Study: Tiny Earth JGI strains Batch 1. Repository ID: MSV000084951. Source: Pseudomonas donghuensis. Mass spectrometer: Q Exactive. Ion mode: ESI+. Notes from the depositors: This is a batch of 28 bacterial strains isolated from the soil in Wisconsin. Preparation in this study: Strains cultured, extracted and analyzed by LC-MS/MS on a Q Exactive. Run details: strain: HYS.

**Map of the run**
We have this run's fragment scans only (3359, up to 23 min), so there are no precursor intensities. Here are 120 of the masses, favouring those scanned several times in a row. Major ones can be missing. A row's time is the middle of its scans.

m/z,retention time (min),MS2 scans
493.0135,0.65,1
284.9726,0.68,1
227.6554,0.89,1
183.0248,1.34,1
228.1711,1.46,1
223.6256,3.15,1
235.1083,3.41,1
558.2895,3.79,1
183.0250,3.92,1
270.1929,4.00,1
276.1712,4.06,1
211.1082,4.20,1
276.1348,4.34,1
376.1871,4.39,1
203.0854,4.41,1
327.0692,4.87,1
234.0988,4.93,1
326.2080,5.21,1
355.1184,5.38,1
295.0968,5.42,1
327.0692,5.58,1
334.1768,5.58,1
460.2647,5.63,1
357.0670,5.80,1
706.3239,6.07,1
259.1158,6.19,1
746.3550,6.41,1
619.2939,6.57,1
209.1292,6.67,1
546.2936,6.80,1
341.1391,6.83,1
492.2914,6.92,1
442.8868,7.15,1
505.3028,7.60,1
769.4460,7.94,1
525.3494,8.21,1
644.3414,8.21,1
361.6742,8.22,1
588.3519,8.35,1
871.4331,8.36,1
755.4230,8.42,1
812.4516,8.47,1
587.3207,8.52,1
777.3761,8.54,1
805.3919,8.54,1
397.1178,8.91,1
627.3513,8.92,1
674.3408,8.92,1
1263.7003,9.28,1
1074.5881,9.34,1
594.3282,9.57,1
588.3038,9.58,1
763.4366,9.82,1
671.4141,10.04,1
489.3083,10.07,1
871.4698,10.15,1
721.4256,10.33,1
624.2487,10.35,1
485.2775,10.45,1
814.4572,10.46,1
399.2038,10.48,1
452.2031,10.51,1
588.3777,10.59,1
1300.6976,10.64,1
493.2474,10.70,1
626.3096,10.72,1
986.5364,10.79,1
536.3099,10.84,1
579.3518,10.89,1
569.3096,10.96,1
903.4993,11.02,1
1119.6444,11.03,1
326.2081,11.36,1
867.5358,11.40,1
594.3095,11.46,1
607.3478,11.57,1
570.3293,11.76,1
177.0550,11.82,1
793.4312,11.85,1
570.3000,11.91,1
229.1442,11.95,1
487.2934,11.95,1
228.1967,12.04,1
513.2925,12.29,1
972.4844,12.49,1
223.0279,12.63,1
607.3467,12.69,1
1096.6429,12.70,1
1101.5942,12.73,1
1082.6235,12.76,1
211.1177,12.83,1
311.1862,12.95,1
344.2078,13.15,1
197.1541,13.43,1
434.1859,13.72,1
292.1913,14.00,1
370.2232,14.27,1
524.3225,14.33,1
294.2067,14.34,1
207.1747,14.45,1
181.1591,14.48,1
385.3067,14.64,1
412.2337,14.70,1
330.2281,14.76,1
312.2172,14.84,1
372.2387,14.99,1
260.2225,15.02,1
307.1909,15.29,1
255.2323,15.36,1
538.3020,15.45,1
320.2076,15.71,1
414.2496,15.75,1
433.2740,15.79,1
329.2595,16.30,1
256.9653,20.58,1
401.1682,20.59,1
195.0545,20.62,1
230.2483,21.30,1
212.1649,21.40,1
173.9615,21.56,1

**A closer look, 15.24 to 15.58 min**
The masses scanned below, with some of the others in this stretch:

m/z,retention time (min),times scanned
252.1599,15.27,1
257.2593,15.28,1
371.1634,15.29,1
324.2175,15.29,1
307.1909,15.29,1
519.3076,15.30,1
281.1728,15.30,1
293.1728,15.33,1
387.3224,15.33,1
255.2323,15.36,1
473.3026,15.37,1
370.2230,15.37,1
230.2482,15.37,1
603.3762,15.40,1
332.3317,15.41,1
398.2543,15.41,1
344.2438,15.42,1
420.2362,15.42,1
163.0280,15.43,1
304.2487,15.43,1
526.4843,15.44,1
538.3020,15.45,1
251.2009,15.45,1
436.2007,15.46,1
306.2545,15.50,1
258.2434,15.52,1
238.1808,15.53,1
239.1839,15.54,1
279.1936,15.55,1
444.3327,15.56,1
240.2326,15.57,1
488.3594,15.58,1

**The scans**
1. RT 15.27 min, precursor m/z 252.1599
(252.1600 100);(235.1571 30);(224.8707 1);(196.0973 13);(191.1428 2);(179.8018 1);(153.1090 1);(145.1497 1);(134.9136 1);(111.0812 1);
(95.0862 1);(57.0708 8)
Likely 2,6-Di-tert-butyl-4-nitrophenol, CC(C)(C)c1cc([N+](=O)[O-])cc(C(C)(C)C)c1O (C14H21NO3, [M+H]+). (p = 0.79). Likely class: Benzene and substituted derivatives.
Peak assignments:
m/z 57.0708 C4H9+ (piece *C(C)(C)C)
m/z 191.1428 C13H19O+
m/z 196.0973 C10H14NO3+ (piece *c1cc([N+](=O)[O-])cc(C(C)(C)C)c1O)
m/z 235.1571 C14H21NO2+•
m/z 252.1600 C14H22NO3+ (precursor)
Chance of each structure for C14H21NO3 [M+H]+:
2,6-Di-tert-butyl-4-nitrophenol, CC(C)(C)c1cc([N+](=O)[O-])cc(C(C)(C)C)c1O (79%)
3,5-ditert-butyl-4-nitrophenol, CC(C)(C)c1cc(O)cc(C(C)(C)C)c1[N+](=O)[O-] (3%)
none of these (18%)

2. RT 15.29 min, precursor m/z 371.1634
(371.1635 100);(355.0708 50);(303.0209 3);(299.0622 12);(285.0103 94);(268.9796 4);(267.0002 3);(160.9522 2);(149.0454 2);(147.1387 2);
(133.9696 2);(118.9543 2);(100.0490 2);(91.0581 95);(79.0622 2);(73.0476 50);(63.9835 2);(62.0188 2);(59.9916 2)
Reads as siloxane background ion. (p = 0.95)

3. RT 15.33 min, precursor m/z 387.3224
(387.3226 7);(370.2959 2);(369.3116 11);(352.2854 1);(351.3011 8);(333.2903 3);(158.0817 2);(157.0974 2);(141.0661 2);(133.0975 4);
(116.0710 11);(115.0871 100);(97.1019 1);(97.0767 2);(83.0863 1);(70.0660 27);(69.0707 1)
Likely 3-hydroxyhexadecanoyl ornithine, CCCCCCCCCCCCCC(O)CC(=O)NC(CCCN)C(=O)O or a close isomer (C21H42N2O4, [M+H]+). (p = 0.72).
Peak assignments:
m/z 70.0660 C4H8N+
m/z 115.0871 C5H11N2O+
m/z 116.0710 C5H10NO2+
m/z 133.0975 C5H13N2O2+
m/z 351.3011 C21H39N2O2+
m/z 369.3116 C21H41N2O3+
m/z 387.3226 C21H43N2O4+ (precursor)
Chance of each structure for C21H42N2O4 [M+H]+:
3-hydroxyhexadecanoyl ornithine, CCCCCCCCCCCCCC(O)CC(=O)NC(CCCN)C(=O)O (38%)
none of these (62%)

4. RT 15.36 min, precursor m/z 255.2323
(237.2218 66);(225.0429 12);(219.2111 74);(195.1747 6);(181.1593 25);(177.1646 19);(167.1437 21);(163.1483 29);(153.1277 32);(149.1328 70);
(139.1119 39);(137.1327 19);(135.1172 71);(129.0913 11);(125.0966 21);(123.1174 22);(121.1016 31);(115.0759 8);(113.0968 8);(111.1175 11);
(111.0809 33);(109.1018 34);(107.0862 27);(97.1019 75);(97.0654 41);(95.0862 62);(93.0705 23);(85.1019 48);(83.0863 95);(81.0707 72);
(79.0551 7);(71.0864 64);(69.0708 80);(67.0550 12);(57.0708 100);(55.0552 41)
Composition C16H31O2+; not identified further. (p = 1.00). Likely class: Fatty Acyls.
Peak assignments:
m/z 55.0552 C4H7+
m/z 57.0708 C4H9+
m/z 67.0550 C5H7+
m/z 69.0708 C5H9+
m/z 71.0864 C5H11+
m/z 79.0551 C6H7+
m/z 81.0707 C6H9+
m/z 83.0863 C6H11+
m/z 85.1019 C6H13+
m/z 93.0705 C7H9+
m/z 95.0862 C7H11+
m/z 97.0654 C6H9O+
m/z 97.1019 C7H13+
m/z 107.0862 C8H11+
m/z 109.1018 C8H13+
m/z 111.0809 C7H11O+
m/z 111.1175 C8H15+
m/z 113.0968 C7H13O+
m/z 115.0759 C6H11O2+
m/z 121.1016 C9H13+
m/z 123.1174 C9H15+
m/z 125.0966 C8H13O+
m/z 129.0913 C7H13O2+
m/z 135.1172 C10H15+
m/z 137.1327 C10H17+
m/z 139.1119 C9H15O+
m/z 153.1277 C10H17O+
m/z 167.1437 C11H19O+
m/z 177.1646 C13H21+
m/z 181.1593 C12H21O+
m/z 195.1747 C13H23O+
m/z 219.2111 C16H27+
m/z 237.2218 C16H29O+

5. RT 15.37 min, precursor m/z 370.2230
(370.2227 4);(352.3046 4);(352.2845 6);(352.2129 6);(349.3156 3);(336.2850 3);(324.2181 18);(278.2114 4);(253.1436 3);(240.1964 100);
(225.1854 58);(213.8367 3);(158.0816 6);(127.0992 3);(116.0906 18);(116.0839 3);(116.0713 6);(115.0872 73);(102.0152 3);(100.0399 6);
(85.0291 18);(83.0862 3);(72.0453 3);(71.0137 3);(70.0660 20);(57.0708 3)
Best ion formula, uncertain: C19H32NO6+. (p = 0.57).
Peak assignments:
m/z 70.0660 C4H8N+
m/z 85.0291 C4H5O2+
m/z 100.0399 C4H6NO2+
m/z 116.0713 C5H10NO2+
m/z 158.0816 C7H12NO3+
m/z 225.1854 C14H25O2+
m/z 240.1964 C14H26NO2+
m/z 324.2181 C18H30NO4+
m/z 352.2129 C19H30NO5+
m/z 370.2227 C19H32NO6+ (precursor)

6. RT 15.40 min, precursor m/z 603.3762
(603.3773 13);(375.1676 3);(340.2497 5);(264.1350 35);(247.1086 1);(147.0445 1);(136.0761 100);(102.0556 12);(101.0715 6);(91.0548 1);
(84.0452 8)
Best ion formula, uncertain: C32H51N4O7+. (p = 0.86).
Peak assignments:
m/z 84.0452 C4H6NO+
m/z 101.0715 C4H9N2O+
m/z 102.0556 C4H8NO2+
m/z 136.0761 C8H10NO+
m/z 264.1350 C13H18N3O3+
m/z 340.2497 C19H34NO4+
m/z 603.3773 C32H51N4O7+ (precursor)

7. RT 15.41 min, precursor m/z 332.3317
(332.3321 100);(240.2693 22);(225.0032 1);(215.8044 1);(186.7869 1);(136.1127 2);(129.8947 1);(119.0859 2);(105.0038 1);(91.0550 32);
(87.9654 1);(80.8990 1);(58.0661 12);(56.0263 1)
Benzyl-dimethyl-tetradecylammonium, CCCCCCCCCCCCCC[N+](C)(C)Cc1ccccc1 or a close isomer (C23H42N, [M]+). (p = 0.95). Likely class: Benzene and substituted derivatives.
Peak assignments:
m/z 58.0661 C3H8N+
m/z 91.0550 C7H7+
m/z 119.0859 C9H11+
m/z 136.1127 C9H14N+
m/z 240.2693 C16H34N+
m/z 332.3321 C23H42N+ (precursor)

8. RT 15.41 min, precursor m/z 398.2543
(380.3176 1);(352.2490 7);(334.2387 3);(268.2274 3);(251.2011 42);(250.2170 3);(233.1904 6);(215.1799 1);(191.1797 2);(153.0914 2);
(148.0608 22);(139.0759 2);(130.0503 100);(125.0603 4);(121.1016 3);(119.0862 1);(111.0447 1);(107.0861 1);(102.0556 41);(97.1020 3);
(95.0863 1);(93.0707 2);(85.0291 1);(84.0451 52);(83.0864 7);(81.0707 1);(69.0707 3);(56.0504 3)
C21H36NO6+; most likely C21H35NO6 as [M+H]+. No structure assigned. (p = 0.81).
Peak assignments:
m/z 83.0864 C6H11+
m/z 84.0451 C4H6NO+
m/z 102.0556 C4H8NO2+
m/z 125.0603 C7H9O2+
m/z 130.0503 C5H8NO3+
m/z 148.0608 C5H10NO4+
m/z 233.1904 C16H25O+
m/z 251.2011 C16H27O2+
m/z 352.2490 C20H34NO4+

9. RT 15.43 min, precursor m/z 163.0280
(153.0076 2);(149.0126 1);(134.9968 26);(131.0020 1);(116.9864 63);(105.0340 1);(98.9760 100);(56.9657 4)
Reads as inorganic or metal-containing ion. (p = 0.80)

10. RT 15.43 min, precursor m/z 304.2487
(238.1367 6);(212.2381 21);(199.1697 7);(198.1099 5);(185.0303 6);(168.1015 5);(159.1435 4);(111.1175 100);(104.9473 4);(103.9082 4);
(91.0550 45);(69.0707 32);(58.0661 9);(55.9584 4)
Composition C16H34NO4+; not identified further. (p = 0.99).
Peak assignments:
m/z 69.0707 C5H9+
m/z 91.0550 C7H7+
m/z 111.1175 C8H15+
m/z 199.1697 C12H23O2+
m/z 212.2381 C14H30N+

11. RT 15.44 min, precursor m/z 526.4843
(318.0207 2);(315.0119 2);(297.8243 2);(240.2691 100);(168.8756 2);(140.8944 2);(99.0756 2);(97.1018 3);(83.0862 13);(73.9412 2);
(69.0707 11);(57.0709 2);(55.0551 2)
Best ion formula, uncertain: C32H64NO4+. (p = 0.87).
Peak assignments:
m/z 69.0707 C5H9+
m/z 83.0862 C6H11+
m/z 240.2691 C16H34N+

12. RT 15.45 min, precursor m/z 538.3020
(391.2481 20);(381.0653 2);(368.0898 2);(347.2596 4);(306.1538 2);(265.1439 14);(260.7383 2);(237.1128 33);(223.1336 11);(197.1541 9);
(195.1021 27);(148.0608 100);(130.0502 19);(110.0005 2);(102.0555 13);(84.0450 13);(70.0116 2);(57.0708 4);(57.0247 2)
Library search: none. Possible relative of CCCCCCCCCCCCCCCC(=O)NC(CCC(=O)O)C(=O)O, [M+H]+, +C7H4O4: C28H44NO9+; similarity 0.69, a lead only. Formula candidates: C28H44NO9+, score 0.86. Under C28H44NO9+: assigned ions: 391.2481 C23H35O5+, 347.2596 C22H35O3+, 265.1439 C15H21O4+, 237.1128 C13H17O4+, 223.1336 C13H19O3+, 197.1541 C12H21O2+, 195.1021 C11H15O3+, 148.0608 C5H10NO4+, 130.0502 C5H8NO3+, 102.0555 C4H8NO2+, 84.0450 C4H6NO+.

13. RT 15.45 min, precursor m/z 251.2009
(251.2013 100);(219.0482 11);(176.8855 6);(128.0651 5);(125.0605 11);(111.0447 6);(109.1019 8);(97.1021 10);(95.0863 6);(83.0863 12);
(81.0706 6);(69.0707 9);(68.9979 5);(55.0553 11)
Composition C16H27O2+; not identified further. (p = 0.90).
Peak assignments:
m/z 55.0553 C4H7+
m/z 68.9979 C3HO2+
m/z 69.0707 C5H9+
m/z 81.0706 C6H9+
m/z 83.0863 C6H11+
m/z 95.0863 C7H11+
m/z 97.1021 C7H13+
m/z 109.1019 C8H13+
m/z 111.0447 C6H7O2+
m/z 125.0605 C7H9O2+
m/z 251.2013 C16H27O2+ (precursor)

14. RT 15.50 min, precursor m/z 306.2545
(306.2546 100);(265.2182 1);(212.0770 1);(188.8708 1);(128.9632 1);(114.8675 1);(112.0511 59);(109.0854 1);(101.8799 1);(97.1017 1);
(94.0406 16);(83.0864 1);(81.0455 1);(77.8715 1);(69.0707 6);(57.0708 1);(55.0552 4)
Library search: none. Formula candidates: C18H32N3O+, score 0.58. If right, neutral C18H31N3O, [M+H]+. Under C18H32N3O+: fragment formulas: 112.0511 C4H6N3O+, 94.0406 C4H4N3+, 69.0707 C5H9+, 55.0552 C4H7+.

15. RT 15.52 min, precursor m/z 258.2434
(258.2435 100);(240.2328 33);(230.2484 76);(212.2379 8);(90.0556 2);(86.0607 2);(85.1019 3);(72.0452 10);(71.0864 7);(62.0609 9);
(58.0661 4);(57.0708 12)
C15H32NO2+; most likely C15H31NO2 as [M+H]+. No structure assigned. (p = 0.93). Likely class: Carboxylic acids and derivatives.
Peak assignments:
m/z 57.0708 C4H9+
m/z 58.0661 C3H8N+
m/z 62.0609 C2H8NO+
m/z 71.0864 C5H11+
m/z 72.0452 C3H6NO+
m/z 85.1019 C6H13+
m/z 212.2379 C14H30N+
m/z 230.2484 C14H32NO+
m/z 240.2328 C15H30NO+
m/z 258.2435 C15H32NO2+ (precursor)
Chance of each structure for C15H31NO2 [M+H]+:
CCCCCCCCCCCCN(C=O)CCO (in silico) (20%)
none of these (80%)

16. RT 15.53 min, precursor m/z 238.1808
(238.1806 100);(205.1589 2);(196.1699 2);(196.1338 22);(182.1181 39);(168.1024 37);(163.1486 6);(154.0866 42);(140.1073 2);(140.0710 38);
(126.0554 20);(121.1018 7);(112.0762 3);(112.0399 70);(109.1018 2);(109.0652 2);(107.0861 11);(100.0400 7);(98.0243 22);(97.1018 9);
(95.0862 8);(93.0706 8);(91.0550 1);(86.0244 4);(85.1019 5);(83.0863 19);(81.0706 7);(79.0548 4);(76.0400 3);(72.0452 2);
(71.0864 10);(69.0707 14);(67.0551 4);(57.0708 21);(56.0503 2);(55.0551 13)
Composition C14H24NO2+; not identified further. (p = 0.96).
Peak assignments:
m/z 55.0551 C4H7+
m/z 57.0708 C4H9+
m/z 67.0551 C5H7+
m/z 69.0707 C5H9+
m/z 71.0864 C5H11+
m/z 76.0400 C2H6NO2+
m/z 79.0548 C6H7+
m/z 81.0706 C6H9+
m/z 83.0863 C6H11+
m/z 85.1019 C6H13+
m/z 86.0244 C3H4NO2+
m/z 93.0706 C7H9+
m/z 95.0862 C7H11+
m/z 97.1018 C7H13+
m/z 98.0243 C4H4NO2+
m/z 100.0400 C4H6NO2+
m/z 107.0861 C8H11+
m/z 112.0399 C5H6NO2+
m/z 121.1018 C9H13+
m/z 126.0554 C6H8NO2+
m/z 140.0710 C7H10NO2+
m/z 154.0866 C8H12NO2+
m/z 163.1486 C12H19+
m/z 168.1024 C9H14NO2+
m/z 182.1181 C10H16NO2+
m/z 196.1338 C11H18NO2+
m/z 238.1806 C14H24NO2+ (precursor)

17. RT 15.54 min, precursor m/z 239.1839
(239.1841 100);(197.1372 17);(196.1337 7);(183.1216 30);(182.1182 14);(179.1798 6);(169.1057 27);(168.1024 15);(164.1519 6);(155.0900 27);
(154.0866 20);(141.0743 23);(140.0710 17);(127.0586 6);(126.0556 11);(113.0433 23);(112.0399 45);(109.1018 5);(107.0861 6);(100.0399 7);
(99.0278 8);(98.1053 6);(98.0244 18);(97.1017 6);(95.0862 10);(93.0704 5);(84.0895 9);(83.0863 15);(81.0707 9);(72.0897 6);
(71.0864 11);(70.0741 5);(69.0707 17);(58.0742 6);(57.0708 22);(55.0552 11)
Composition C14H24NO2+; not identified further. The selected precursor is its M+1 isotope peak. (p = 0.95)

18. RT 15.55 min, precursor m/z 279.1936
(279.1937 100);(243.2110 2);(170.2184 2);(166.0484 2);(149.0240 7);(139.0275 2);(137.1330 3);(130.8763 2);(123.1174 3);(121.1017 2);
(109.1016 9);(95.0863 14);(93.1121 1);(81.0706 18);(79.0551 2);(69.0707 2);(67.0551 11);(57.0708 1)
Best ion formula, uncertain: C15H28NaO3+. (p = 0.55).
Peak assignments:
m/z 57.0708 C4H9+
m/z 67.0551 C5H7+
m/z 69.0707 C5H9+
m/z 79.0551 C6H7+
m/z 81.0706 C6H9+
m/z 95.0863 C7H11+
m/z 109.1016 C8H13+
m/z 121.1017 C9H13+
m/z 123.1174 C9H15+
m/z 137.1330 C10H17+
m/z 279.1937 C15H28NaO3+ (precursor)

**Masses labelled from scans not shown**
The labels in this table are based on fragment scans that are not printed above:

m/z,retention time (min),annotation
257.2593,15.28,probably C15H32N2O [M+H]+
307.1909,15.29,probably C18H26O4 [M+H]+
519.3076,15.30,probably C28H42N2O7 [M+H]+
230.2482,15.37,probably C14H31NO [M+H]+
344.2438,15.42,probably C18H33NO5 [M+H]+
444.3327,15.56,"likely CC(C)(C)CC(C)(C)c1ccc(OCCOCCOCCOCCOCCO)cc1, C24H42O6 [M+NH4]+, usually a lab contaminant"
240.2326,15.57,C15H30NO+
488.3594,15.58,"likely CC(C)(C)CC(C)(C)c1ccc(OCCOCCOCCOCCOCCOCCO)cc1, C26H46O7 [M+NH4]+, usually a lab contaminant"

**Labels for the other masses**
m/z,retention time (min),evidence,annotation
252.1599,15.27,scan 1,"likely 2,6-Di-tert-butyl-4-nitrophenol, C14H21NO3 [M+H]+, usually a lab contaminant"
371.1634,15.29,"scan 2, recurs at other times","probably a siloxane background ion (perhaps background, or a peak's tail)"
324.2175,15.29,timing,probably [M+NH4]+ of the molecule that gives 307.1909 (C18H26O4)
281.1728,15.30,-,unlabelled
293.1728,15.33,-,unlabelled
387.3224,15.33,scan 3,"likely 3-hydroxyhexadecanoyl ornithine or an isomer, C21H42N2O4 [M+H]+"
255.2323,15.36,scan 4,C16H31O2+
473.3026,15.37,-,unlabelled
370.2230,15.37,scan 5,tentatively C19H32NO6+
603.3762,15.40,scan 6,tentatively C32H51N4O7+
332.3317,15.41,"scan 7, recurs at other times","Benzyl-dimethyl-tetradecylammonium or an isomer, C23H42N [M]+, usually a lab contaminant (perhaps background, or a peak's tail)"
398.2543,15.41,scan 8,probably C21H35NO6 [M+H]+
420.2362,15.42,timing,probably [M+Na]+ of the molecule that gives 398.2543 (C21H35NO6)
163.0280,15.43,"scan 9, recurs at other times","probably an inorganic or metal-containing ion (perhaps background, or a peak's tail)"
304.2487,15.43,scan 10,C16H34NO4+
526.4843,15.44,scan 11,tentatively C32H64NO4+
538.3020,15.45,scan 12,unlabelled
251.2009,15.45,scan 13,C16H27O2+
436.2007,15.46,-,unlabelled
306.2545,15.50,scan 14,unlabelled
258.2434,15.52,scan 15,probably C15H31NO2 [M+H]+
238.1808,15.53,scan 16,C14H24NO2+
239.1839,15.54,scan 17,perhaps an isotope peak of C14H24NO2+
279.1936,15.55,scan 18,tentatively C15H28NaO3+

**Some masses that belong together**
- At 15.29 min, 2 masses probably come from one molecule, C18H26O4: 307.1909 [M+H]+ and 324.2175 [M+NH4]+.
- At 15.41 min, 2 masses probably come from one molecule, C21H35NO6: 398.2543 [M+H]+ and 420.2362 [M+Na]+.